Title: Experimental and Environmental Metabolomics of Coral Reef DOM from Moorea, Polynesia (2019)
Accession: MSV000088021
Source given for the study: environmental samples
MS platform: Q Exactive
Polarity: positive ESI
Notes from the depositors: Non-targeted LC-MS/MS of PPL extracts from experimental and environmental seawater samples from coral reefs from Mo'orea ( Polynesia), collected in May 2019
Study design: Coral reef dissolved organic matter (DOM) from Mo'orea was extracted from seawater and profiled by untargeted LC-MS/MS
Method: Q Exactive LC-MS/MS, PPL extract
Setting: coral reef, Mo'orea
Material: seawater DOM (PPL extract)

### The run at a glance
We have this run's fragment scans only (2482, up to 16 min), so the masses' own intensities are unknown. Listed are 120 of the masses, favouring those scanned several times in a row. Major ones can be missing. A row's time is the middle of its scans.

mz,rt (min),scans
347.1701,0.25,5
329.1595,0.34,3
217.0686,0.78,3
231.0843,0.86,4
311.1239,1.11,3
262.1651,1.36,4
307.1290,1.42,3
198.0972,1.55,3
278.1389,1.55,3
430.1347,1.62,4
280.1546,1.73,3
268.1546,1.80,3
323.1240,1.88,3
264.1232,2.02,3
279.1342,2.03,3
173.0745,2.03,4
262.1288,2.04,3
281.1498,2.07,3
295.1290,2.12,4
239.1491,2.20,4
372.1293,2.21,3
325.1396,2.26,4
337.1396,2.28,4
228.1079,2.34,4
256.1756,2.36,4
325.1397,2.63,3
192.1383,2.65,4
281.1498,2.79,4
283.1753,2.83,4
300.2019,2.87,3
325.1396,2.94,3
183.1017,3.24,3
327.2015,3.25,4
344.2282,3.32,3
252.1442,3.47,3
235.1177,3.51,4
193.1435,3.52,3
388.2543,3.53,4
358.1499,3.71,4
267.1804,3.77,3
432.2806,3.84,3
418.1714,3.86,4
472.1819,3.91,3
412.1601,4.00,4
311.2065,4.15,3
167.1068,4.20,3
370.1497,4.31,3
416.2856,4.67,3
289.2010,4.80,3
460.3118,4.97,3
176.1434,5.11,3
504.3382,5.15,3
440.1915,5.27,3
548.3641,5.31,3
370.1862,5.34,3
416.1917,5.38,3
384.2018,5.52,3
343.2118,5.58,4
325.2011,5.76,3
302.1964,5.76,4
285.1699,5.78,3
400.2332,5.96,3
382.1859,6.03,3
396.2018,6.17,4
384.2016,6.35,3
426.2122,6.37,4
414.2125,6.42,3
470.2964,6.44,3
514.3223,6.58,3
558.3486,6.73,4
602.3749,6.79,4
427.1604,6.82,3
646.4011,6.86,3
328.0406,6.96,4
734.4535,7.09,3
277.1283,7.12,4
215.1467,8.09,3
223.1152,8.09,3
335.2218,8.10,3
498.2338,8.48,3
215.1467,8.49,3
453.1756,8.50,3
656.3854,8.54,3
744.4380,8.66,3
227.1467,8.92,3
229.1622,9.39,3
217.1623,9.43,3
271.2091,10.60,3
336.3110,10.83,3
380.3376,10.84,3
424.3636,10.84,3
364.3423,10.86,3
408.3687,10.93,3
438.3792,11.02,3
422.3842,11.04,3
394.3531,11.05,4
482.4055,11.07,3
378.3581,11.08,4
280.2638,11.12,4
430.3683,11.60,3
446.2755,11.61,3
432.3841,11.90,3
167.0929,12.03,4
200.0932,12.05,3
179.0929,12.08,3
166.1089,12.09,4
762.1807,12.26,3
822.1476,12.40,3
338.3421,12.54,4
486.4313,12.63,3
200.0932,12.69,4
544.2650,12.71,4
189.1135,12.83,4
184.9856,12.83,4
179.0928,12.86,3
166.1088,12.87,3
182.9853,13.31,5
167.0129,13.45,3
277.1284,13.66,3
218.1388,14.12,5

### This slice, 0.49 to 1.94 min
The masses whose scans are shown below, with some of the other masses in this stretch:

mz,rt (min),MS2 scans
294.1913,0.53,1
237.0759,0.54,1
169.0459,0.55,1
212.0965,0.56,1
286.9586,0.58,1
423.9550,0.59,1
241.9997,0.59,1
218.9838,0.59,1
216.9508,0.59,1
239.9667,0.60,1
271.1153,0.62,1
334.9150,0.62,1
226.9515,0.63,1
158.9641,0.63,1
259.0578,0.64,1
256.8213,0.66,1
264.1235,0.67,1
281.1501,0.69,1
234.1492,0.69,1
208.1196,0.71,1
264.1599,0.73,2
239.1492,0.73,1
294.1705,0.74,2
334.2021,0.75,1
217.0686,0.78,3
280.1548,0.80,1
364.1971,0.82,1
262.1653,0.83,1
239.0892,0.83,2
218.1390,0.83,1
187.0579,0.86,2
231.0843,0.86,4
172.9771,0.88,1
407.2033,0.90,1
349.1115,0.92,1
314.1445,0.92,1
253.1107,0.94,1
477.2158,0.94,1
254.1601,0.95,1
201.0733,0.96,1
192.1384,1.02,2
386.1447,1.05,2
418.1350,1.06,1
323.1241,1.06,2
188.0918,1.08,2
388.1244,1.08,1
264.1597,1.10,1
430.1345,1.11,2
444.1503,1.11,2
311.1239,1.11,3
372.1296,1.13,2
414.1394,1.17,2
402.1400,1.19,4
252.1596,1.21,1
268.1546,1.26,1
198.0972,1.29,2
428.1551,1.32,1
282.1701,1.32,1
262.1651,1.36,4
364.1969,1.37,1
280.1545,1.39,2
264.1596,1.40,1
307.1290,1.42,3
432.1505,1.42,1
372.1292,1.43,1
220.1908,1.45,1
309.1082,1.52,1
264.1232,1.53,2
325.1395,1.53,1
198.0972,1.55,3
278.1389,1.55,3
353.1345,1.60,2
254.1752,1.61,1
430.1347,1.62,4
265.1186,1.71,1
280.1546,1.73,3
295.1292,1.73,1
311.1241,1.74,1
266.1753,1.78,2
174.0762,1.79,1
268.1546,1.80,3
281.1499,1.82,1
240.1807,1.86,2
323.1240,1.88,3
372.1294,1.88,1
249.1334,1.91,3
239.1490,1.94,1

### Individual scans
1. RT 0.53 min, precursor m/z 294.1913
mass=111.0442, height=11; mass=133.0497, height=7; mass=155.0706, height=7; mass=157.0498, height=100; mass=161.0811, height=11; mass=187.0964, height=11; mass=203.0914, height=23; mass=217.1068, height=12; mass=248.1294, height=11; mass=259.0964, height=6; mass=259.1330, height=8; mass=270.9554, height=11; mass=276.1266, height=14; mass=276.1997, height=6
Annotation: Ion formula probably C13H28NO6+. This spectrum alone may not be enough to confirm it. Confidence 0.51.
Assigned peaks:
- 111.0442 C6H7O2+
- 133.0497 C5H9O4+
- 155.0706 C8H11O3+
- 157.0498 C7H9O4+
- 161.0811 C7H13O4+
- 217.1068 C10H17O5+

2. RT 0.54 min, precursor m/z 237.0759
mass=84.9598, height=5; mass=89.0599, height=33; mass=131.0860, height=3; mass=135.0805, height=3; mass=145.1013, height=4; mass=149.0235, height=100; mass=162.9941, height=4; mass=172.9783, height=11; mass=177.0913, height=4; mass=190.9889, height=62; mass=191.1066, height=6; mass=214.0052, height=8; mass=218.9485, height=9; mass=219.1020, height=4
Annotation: Ion C12H13O5+, likely [M+H]+ of C12H12O5; structure open. Confidence 0.81.
Assigned peaks:
- 89.0599 C4H9O2+
- 149.0235 C8H5O3+

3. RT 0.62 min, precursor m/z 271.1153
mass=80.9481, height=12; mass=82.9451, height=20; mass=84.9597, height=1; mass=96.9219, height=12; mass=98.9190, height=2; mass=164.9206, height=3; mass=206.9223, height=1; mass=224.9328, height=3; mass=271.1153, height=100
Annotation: Composition C11H20NaO6+; not identified further. This ion alone may not settle the call.

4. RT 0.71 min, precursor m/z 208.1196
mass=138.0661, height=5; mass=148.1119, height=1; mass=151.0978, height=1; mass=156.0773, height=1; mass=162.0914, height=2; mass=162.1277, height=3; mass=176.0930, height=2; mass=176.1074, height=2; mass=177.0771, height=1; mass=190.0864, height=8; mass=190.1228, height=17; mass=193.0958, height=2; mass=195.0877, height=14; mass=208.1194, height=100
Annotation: Ion formula probably C9H14N5O+. This spectrum alone may not be enough to confirm it.

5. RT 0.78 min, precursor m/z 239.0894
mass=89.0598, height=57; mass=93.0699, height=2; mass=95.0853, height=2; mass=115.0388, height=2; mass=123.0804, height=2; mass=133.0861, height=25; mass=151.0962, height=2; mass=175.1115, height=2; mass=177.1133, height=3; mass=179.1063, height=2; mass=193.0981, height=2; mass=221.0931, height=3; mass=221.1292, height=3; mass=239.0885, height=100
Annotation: Ion C10H16NaO5+, likely [M+Na]+ of C10H16O5; structure open. Confidence 0.89.
Assigned peaks:
- 89.0598 C4H9O2+
- 133.0861 C6H13O3+
- 239.0885 C10H16NaO5+ (precursor)

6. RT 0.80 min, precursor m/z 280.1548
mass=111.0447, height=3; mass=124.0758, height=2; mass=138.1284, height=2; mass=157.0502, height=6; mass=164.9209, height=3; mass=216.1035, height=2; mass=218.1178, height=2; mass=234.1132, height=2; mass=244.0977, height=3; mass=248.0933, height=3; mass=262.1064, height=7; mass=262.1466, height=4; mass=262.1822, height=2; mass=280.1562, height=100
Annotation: Ion formula probably C15H22NO4+. Confidence 0.85.
Assigned peaks:
- 111.0447 C6H7O2+
- 124.0758 C7H10NO+
- 138.1284 C9H16N+
- 157.0502 C7H9O4+
- 218.1178 C13H16NO2+
- 234.1132 C13H16NO3+
- 280.1562 C15H22NO4+ (precursor)

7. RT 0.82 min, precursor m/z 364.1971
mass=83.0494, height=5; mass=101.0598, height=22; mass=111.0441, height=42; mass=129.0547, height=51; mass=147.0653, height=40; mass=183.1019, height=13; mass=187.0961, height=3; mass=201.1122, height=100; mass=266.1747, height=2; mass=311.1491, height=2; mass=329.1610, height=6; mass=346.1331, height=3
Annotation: [M+NH4]+ of C16H26O8; a weak lead is 6-[4-(5-carboxypentanoyloxy)butoxy]-6-oxohexanoic acid, O=C(O)CCCCC(=O)OCCCCOC(=O)CCCCC(=O)O or something close to it. Confidence 0.51.
Structure candidates for C16H26O8 [M+NH4]+, most likely first:
- 6-[4-(5-carboxypentanoyloxy)butoxy]-6-oxohexanoic acid, O=C(O)CCCCC(=O)OCCCCOC(=O)CCCCC(=O)O 41%
- 6-[3-(5-carboxypentanoyloxy)butoxy]-6-oxohexanoic acid, CC(CCOC(=O)CCCCC(=O)O)OC(=O)CCCCC(=O)O 15%
- none of these 44%
Assigned peaks:
- 83.0494 C5H7O+
- 101.0598 C5H9O2+
- 111.0441 C6H7O2+
- 129.0547 C6H9O3+
- 147.0653 C6H11O4+
- 183.1019 C10H15O3+
- 201.1122 C10H17O4+

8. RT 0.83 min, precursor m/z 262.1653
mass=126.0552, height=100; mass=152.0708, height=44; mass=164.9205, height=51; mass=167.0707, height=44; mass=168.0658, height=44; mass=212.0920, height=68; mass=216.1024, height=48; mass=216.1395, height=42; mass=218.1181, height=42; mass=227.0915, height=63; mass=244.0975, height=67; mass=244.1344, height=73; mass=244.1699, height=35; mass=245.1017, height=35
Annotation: Ion formula probably C12H24NO5+. This scan alone may not settle the call.

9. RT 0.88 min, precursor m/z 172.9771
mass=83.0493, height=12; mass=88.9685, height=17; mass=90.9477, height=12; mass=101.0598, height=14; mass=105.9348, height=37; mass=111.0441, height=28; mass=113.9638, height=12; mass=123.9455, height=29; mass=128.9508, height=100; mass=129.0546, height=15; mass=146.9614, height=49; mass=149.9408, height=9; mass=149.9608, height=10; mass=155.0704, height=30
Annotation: Reads as iron adduct ion (FeC4H7NO3+). Confidence 0.93.

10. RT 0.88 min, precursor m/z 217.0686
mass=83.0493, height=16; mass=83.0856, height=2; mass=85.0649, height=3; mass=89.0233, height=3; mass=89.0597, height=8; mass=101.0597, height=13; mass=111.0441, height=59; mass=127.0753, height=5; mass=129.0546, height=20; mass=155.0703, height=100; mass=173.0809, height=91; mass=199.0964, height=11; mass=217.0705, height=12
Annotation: Composition C7H14NaO6+; not identified further. This scan alone may not settle the call.

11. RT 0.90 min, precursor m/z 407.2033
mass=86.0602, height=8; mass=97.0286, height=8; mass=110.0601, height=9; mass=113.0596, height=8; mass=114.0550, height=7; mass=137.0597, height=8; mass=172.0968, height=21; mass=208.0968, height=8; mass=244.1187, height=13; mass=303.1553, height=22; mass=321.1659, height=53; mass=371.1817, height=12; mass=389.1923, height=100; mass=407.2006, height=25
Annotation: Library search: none. Tentative formulas, best first: C17H31N2O9+, score 0.72. The first would be C17H30N2O9 as [M+H]+. Under C17H31N2O9+: fragments: 389.1923 C17H29N2O8+, 371.1817 C17H27N2O7+, 321.1659 C13H25N2O7+, 303.1553 C13H23N2O6+, 244.1187 C11H18NO5+, 208.0968 C11H14NO3+, 172.0968 C8H14NO3+, 137.0597 C8H9O2+, 114.0550 C5H8NO2+, 113.0596 C6H9O2+, 110.0601 C6H8NO+, 97.0286 C5H5O2+, 86.0602 C4H8NO+. Precursor loses H2O to 389.1923, 2 H2O to 371.1817.

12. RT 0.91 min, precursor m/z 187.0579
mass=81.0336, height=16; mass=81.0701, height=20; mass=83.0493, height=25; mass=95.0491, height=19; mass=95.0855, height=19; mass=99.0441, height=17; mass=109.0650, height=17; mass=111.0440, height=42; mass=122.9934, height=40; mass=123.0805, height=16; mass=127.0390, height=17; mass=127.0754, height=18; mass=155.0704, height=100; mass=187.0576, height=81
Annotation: Composition C6H12NaO5+; not identified further. This scan alone may not settle the call.

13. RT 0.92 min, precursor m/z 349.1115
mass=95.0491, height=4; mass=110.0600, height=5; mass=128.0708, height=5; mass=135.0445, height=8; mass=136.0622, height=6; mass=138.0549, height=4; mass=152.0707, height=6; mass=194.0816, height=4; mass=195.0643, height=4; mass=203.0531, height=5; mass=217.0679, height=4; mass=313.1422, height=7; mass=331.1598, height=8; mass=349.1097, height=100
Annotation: Ion formula probably C12H22NaO10+. This scan alone may not settle the call.

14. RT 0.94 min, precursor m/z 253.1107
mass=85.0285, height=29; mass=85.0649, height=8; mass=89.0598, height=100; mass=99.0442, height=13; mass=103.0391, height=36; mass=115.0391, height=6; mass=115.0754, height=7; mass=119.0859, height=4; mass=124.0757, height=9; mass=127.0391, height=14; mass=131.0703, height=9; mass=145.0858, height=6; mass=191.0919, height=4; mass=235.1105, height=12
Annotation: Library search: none. Tentative formulas, best first: C10H21O5S+, score 0.27. Low-mass fragments fit 145.0858 C7H13O3+, 131.0703 C6H11O3+, 124.0757 C7H10NO+, 115.0754 C6H11O2+, 103.0391 C4H7O3+, 89.0598 C4H9O2+, 85.0649 C5H9O+.

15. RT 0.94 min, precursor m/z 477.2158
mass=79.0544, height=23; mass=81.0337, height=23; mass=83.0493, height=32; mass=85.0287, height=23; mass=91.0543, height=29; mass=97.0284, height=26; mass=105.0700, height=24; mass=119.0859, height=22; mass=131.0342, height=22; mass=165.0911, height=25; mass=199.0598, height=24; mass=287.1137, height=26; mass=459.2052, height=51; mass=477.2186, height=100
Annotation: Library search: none. Tentative formulas, best first: C22H37O9S+, score 0.26. Precursor loses H2O to 459.2052. Low-mass fragments fit 131.0342 C5H7O4+, 119.0859 C9H11+, 105.0700 C8H9+, 97.0284 C5H5O2+, 91.0543 C7H7+, 85.0287 C4H5O2+, 83.0493 C5H7O+, 81.0337 C5H5O+, 79.0544 C6H7+.

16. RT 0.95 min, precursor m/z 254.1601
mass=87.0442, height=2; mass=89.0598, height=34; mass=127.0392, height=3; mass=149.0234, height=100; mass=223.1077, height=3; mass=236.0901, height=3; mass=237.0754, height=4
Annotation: Composition C10H24NO6+; not identified further. This scan alone may not settle the call.

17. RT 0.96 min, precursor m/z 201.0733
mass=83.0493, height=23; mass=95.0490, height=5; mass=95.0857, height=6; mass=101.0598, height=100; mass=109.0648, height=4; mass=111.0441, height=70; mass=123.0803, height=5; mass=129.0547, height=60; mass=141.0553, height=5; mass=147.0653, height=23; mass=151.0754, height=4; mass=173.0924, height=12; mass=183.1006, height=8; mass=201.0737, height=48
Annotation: Ion C7H14NaO5+, likely [M+Na]+ of C7H14O5; structure open. This scan alone may not settle the call. Confidence 0.73.
Assigned peaks:
- 83.0493 C5H7O+
- 95.0490 C6H7O+
- 101.0598 C5H9O2+
- 109.0648 C7H9O+
- 111.0441 C6H7O2+
- 129.0547 C6H9O3+
- 141.0553 C7H9O3+
- 147.0653 C6H11O4+
- 201.0737 C7H14NaO5+ (precursor)

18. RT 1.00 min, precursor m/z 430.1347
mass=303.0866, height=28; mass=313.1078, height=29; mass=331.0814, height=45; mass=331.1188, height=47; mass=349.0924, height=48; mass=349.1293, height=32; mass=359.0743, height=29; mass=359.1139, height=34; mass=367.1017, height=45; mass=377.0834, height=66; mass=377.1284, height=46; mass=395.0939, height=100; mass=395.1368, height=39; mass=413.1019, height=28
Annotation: Ion C18H24NO11+, likely [M+NH4]+ of C18H20O11; structure open. Confidence 0.97.
Assigned peaks:
- 303.0866 C16H15O6+
- 331.0814 C17H15O7+
- 349.0924 C17H17O8+
- 367.1017 C17H19O9+

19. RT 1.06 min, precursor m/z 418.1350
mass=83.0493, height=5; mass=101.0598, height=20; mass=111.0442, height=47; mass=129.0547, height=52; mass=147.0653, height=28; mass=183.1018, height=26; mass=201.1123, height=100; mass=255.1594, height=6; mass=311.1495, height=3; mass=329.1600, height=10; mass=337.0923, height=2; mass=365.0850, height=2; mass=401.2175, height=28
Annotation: Ion formula probably C17H24NO11+. Confidence 0.58.
Assigned peaks:
- 83.0493 C5H7O+
- 101.0598 C5H9O2+
- 111.0442 C6H7O2+
- 129.0547 C6H9O3+
- 147.0653 C6H11O4+
- 183.1018 C10H15O3+
- 201.1123 C10H17O4+
- 255.1594 C14H23O4+

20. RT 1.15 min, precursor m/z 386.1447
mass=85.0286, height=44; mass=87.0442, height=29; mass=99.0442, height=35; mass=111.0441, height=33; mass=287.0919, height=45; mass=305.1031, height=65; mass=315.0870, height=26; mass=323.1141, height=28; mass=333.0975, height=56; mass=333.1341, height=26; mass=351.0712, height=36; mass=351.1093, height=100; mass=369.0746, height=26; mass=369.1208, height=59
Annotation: Ion C17H24NO9+, likely [M+NH4]+ of C17H20O9; structure open. Confidence 0.96.
Assigned peaks:
- 85.0286 C4H5O2+
- 87.0442 C4H7O2+
- 99.0442 C5H7O2+
- 111.0441 C6H7O2+
- 287.0919 C16H15O5+
- 305.1031 C16H17O6+
- 315.0870 C17H15O6+
- 333.0975 C17H17O7+

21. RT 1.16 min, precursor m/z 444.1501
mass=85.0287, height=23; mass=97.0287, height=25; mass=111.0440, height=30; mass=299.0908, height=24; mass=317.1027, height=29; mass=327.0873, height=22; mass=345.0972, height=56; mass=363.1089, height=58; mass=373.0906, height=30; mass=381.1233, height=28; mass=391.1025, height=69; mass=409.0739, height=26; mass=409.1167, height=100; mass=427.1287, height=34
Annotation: Ion C19H26NO11+, likely [M+NH4]+ of C19H22O11; structure open. Confidence 0.95.
Assigned peaks:
- 85.0287 C4H5O2+
- 97.0287 C5H5O2+
- 111.0440 C6H7O2+
- 299.0908 C17H15O5+
- 317.1027 C17H17O6+
- 327.0873 C18H15O6+
- 345.0972 C18H17O7+
- 363.1089 C18H19O8+
- 391.1025 C19H19O9+

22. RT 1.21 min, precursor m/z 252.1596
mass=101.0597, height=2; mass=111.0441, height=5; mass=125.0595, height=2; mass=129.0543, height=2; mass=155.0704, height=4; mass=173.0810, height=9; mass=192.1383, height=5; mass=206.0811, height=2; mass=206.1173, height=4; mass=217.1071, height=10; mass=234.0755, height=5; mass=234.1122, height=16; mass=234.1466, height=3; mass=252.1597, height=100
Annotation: Ion formula probably C14H22NO3+. This scan alone may not settle the call.

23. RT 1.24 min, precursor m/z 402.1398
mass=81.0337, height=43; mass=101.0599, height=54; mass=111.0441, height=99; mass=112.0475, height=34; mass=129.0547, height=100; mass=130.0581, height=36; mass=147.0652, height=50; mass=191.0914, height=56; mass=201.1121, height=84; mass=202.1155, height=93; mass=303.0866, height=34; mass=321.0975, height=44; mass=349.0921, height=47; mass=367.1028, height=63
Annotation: Ion C17H24NO10+, likely [M+NH4]+ of C17H20O10; structure open. Confidence 0.89.
Assigned peaks:
- 81.0337 C5H5O+
- 101.0599 C5H9O2+
- 111.0441 C6H7O2+
- 129.0547 C6H9O3+
- 147.0652 C6H11O4+
- 191.0914 C8H15O5+
- 201.1121 C10H17O4+
- 303.0866 C16H15O6+
- 321.0975 C16H17O7+
- 349.0921 C17H17O8+
- 367.1028 C17H19O9+

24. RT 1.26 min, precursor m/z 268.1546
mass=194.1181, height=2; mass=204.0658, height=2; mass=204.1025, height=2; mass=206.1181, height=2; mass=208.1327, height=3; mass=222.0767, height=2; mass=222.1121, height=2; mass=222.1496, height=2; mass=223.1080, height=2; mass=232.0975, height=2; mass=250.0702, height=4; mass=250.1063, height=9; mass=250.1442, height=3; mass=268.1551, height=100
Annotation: Ion C14H22NO4+, likely [M+H]+ of C14H21NO4; structure open. Confidence 0.77.
Assigned peaks:
- 194.1181 C11H16NO2+
- 204.1025 C12H14NO2+
- 206.1181 C12H16NO2+
- 208.1327 C12H18NO2+
- 222.1121 C12H16NO3+
- 222.1496 C13H20NO2+
- 250.1442 C14H20NO3+
- 268.1551 C14H22NO4+ (precursor)

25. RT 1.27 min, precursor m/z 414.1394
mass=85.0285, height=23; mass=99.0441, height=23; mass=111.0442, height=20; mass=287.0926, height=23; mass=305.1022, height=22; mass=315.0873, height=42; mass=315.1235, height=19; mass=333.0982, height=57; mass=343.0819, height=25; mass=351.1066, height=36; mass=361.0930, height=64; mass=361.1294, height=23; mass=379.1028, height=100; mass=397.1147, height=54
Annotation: Ion C18H24NO10+, likely [M+NH4]+ of C18H20O10; structure open. Confidence 0.87.
Assigned peaks:
- 85.0285 C4H5O2+
- 99.0441 C5H7O2+
- 111.0442 C6H7O2+
- 287.0926 C16H15O5+
- 305.1022 C16H17O6+
- 315.0873 C17H15O6+
- 333.0982 C17H17O7+
- 343.0819 C18H15O7+
- 361.0930 C18H17O8+
- 379.1028 C18H19O9+

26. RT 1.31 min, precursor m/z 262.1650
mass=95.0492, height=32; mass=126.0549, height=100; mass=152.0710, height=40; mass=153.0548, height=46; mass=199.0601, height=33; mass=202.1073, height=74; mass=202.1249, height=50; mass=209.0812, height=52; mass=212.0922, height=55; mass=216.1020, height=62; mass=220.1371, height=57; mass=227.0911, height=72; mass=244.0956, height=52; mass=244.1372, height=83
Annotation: Composition C12H24NO5+; not identified further. This scan alone may not settle the call.

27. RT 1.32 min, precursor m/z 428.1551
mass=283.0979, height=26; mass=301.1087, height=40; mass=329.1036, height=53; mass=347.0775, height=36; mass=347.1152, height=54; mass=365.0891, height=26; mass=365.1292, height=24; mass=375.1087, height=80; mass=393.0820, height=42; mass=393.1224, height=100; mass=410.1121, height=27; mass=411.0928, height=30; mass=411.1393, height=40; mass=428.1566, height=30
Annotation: Composition C19H26NO10+; not identified further. This scan alone may not settle the call.

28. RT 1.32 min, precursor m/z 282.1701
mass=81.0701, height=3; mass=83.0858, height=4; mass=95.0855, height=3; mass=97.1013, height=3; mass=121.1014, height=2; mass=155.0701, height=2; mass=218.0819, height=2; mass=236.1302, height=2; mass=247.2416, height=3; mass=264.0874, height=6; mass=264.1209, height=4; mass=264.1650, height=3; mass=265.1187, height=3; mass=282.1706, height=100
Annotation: Ion formula probably C15H24NO4+. Confidence 0.78.
Assigned peaks:
- 81.0701 C6H9+
- 83.0858 C6H11+
- 95.0855 C7H11+
- 97.1013 C7H13+
- 121.1014 C9H13+
- 155.0701 C8H11O3+
- 282.1706 C15H24NO4+ (precursor)

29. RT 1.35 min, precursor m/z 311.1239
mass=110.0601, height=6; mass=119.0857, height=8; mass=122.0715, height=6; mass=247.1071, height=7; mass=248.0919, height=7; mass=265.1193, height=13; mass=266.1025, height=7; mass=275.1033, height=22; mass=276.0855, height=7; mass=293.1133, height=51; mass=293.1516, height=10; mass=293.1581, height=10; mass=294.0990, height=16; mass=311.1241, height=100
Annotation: Ion C14H19N2O6+, likely [M+H]+ of C14H18N2O6; structure open. Confidence 0.83.
Assigned peaks:
- 110.0601 C6H8NO+
- 119.0857 C9H11+
- 247.1071 C13H15N2O3+
- 248.0919 C13H14NO4+
- 265.1193 C13H17N2O4+
- 266.1025 C13H16NO5+
- 275.1033 C14H15N2O4+
- 293.1133 C14H17N2O5+
- 311.1241 C14H19N2O6+ (precursor)

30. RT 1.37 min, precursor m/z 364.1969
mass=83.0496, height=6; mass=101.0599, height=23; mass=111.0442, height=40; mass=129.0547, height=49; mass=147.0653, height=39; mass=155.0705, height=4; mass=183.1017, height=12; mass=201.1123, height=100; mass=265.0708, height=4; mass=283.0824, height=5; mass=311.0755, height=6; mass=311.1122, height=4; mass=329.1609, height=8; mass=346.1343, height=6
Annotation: [M+NH4]+ of C16H26O8; a weak lead is 6-[4-(5-carboxypentanoyloxy)butoxy]-6-oxohexanoic acid, O=C(O)CCCCC(=O)OCCCCOC(=O)CCCCC(=O)O or something close to it. Confidence 0.50.
Structure candidates for C16H26O8 [M+NH4]+, most likely first:
- 6-[4-(5-carboxypentanoyloxy)butoxy]-6-oxohexanoic acid, O=C(O)CCCCC(=O)OCCCCOC(=O)CCCCC(=O)O 40%
- 6-[3-(5-carboxypentanoyloxy)butoxy]-6-oxohexanoic acid, CC(CCOC(=O)CCCCC(=O)O)OC(=O)CCCCC(=O)O 15%
- none of these 45%
Assigned peaks:
- 83.0496 C5H7O+
- 101.0599 C5H9O2+
- 111.0442 C6H7O2+
- 129.0547 C6H9O3+
- 147.0653 C6H11O4+
- 183.1017 C10H15O3+
- 201.1123 C10H17O4+

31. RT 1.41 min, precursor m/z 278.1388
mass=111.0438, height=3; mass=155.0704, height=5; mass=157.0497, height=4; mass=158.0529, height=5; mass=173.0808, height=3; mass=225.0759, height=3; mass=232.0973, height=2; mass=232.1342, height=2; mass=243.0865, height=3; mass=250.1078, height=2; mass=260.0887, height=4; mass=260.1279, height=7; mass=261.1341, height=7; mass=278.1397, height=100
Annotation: Ion formula probably C15H20NO4+. Confidence 0.89.
Assigned peaks:
- 111.0438 C6H7O2+
- 155.0704 C8H11O3+
- 157.0497 C7H9O4+
- 173.0808 C8H13O4+
- 232.0973 C13H14NO3+
- 232.1342 C14H18NO2+
- 250.1078 C13H16NO4+
- 260.1279 C15H18NO3+
- 278.1397 C15H20NO4+ (precursor)

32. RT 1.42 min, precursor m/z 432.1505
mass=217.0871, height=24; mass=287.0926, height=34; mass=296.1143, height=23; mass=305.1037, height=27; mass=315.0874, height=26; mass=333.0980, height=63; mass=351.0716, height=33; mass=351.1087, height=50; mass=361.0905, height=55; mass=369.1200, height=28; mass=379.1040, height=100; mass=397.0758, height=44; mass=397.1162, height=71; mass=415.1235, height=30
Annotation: Ion C18H26NO11+, likely [M+NH4]+ of C18H22O11; structure open. Confidence 0.93.
Assigned peaks:
- 217.0871 C13H13O3+
- 287.0926 C16H15O5+
- 315.0874 C17H15O6+
- 333.0980 C17H17O7+
- 351.0716 C16H15O9+
- 351.1087 C17H19O8+
- 415.1235 C18H23O11+

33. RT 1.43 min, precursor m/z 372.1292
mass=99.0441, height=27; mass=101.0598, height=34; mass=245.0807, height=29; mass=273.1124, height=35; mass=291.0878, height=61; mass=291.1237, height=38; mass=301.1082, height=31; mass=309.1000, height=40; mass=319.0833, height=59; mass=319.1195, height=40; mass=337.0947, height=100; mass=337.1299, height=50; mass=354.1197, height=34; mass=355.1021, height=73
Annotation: Composition C16H22NO9+; not identified further.

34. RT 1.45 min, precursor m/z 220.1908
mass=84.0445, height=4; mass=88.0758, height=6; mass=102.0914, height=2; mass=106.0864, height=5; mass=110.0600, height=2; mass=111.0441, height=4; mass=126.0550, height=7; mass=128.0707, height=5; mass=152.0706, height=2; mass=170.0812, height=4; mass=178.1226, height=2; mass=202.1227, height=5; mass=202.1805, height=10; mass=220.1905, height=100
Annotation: Composition C11H26NO3+; not identified further.

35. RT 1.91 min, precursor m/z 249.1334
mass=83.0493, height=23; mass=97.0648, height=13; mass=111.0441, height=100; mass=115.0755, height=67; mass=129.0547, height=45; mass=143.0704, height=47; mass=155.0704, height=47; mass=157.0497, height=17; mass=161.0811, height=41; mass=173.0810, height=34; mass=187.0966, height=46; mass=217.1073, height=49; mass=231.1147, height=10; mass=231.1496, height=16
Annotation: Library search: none. Tentative formulas, best first: C11H21O6+, score 0.75. The first would be C11H20O6 as [M+H]+. Under C11H21O6+: assigned ions: 217.1073 C10H17O5+, 187.0966 C9H15O4+, 173.0810 C8H13O4+, 161.0811 C7H13O4+, 155.0704 C8H11O3+, 143.0704 C7H11O3+, 129.0547 C6H9O3+, 115.0755 C6H11O2+, 111.0441 C6H7O2+, 97.0648 C6H9O+, 83.0493 C5H7O+. Precursor loses CH4O to 217.1073.

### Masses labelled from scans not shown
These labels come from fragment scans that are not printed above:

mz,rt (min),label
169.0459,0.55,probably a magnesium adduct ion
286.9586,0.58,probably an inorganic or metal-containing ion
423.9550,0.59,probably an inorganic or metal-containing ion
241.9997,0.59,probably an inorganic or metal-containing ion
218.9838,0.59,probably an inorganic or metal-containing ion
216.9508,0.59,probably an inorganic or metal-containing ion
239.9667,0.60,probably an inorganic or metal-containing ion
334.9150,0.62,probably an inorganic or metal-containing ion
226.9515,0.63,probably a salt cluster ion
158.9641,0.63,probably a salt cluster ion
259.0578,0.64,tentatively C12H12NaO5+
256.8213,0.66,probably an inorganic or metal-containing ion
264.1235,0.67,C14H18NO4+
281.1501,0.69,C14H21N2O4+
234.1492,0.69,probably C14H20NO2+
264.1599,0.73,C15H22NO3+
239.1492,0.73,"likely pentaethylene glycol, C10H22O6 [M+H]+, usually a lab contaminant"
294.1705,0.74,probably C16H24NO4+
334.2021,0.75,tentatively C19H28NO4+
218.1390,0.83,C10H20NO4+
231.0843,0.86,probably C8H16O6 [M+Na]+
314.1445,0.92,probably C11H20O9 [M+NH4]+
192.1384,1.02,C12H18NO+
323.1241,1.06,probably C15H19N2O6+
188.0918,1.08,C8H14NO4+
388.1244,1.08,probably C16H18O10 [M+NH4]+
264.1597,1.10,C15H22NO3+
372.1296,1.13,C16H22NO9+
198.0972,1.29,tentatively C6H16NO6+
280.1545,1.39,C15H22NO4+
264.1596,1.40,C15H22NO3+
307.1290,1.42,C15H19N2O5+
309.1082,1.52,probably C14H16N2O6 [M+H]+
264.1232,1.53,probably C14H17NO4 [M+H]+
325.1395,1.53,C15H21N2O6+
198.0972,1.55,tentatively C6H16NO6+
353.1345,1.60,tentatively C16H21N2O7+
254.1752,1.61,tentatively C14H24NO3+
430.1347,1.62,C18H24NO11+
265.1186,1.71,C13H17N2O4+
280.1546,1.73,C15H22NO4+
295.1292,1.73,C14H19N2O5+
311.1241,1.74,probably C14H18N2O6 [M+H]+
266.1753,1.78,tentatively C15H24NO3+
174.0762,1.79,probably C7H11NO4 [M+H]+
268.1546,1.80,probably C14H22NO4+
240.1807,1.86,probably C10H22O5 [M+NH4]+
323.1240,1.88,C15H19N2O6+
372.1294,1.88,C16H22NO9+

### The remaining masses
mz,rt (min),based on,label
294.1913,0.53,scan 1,tentatively C13H28NO6+
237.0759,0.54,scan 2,probably C12H12O5 [M+H]+
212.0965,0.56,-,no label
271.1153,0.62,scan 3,probably C11H20NaO6+
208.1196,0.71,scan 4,tentatively C9H14N5O+
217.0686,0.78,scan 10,probably C7H14NaO6+
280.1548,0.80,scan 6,tentatively C15H22NO4+
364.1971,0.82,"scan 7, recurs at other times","tentatively 6-[4-(5-carboxypentanoyloxy)butoxy]-6-oxohexanoic acid or an isomer, C16H26O8 [M+NH4]+, usually a lab contaminant (perhaps background, or a peak's tail)"
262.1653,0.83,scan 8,tentatively C12H24NO5+
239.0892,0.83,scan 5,probably C10H16O5 [M+Na]+
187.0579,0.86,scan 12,probably C6H12NaO5+
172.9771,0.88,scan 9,probably an iron adduct ion
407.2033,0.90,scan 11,no label
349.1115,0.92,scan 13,tentatively C12H22NaO10+
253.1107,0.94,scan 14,no label
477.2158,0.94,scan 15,no label
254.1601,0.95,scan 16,probably C10H24NO6+
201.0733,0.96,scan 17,probably C7H14O5 [M+Na]+
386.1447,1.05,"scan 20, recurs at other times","probably C17H20O9 [M+NH4]+ (perhaps background, or a peak's tail)"
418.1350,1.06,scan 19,tentatively C17H24NO11+
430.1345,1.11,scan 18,probably C18H20O11 [M+NH4]+
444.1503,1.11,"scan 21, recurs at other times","probably C19H22O11 [M+NH4]+ (perhaps background, or a peak's tail)"
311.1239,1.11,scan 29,probably C14H18N2O6 [M+H]+
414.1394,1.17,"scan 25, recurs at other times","probably C18H20O10 [M+NH4]+ (perhaps background, or a peak's tail)"
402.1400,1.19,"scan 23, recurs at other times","probably C17H20O10 [M+NH4]+ (perhaps background, or a peak's tail)"
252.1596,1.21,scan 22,tentatively C14H22NO3+
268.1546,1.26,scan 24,probably C14H21NO4 [M+H]+
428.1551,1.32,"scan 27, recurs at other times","probably C19H26NO10+ (perhaps background, or a peak's tail)"
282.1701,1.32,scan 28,tentatively C15H24NO4+
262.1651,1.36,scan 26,probably C12H24NO5+
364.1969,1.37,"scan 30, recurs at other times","tentatively 6-[4-(5-carboxypentanoyloxy)butoxy]-6-oxohexanoic acid or an isomer, C16H26O8 [M+NH4]+, usually a lab contaminant (perhaps background, or a peak's tail)"
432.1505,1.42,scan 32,probably C18H22O11 [M+NH4]+
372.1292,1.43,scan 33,probably C16H22NO9+
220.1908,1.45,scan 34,probably C11H26NO3+
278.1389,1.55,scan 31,tentatively C15H20NO4+
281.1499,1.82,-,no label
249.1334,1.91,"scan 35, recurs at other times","no label (perhaps background, or a peak's tail)"
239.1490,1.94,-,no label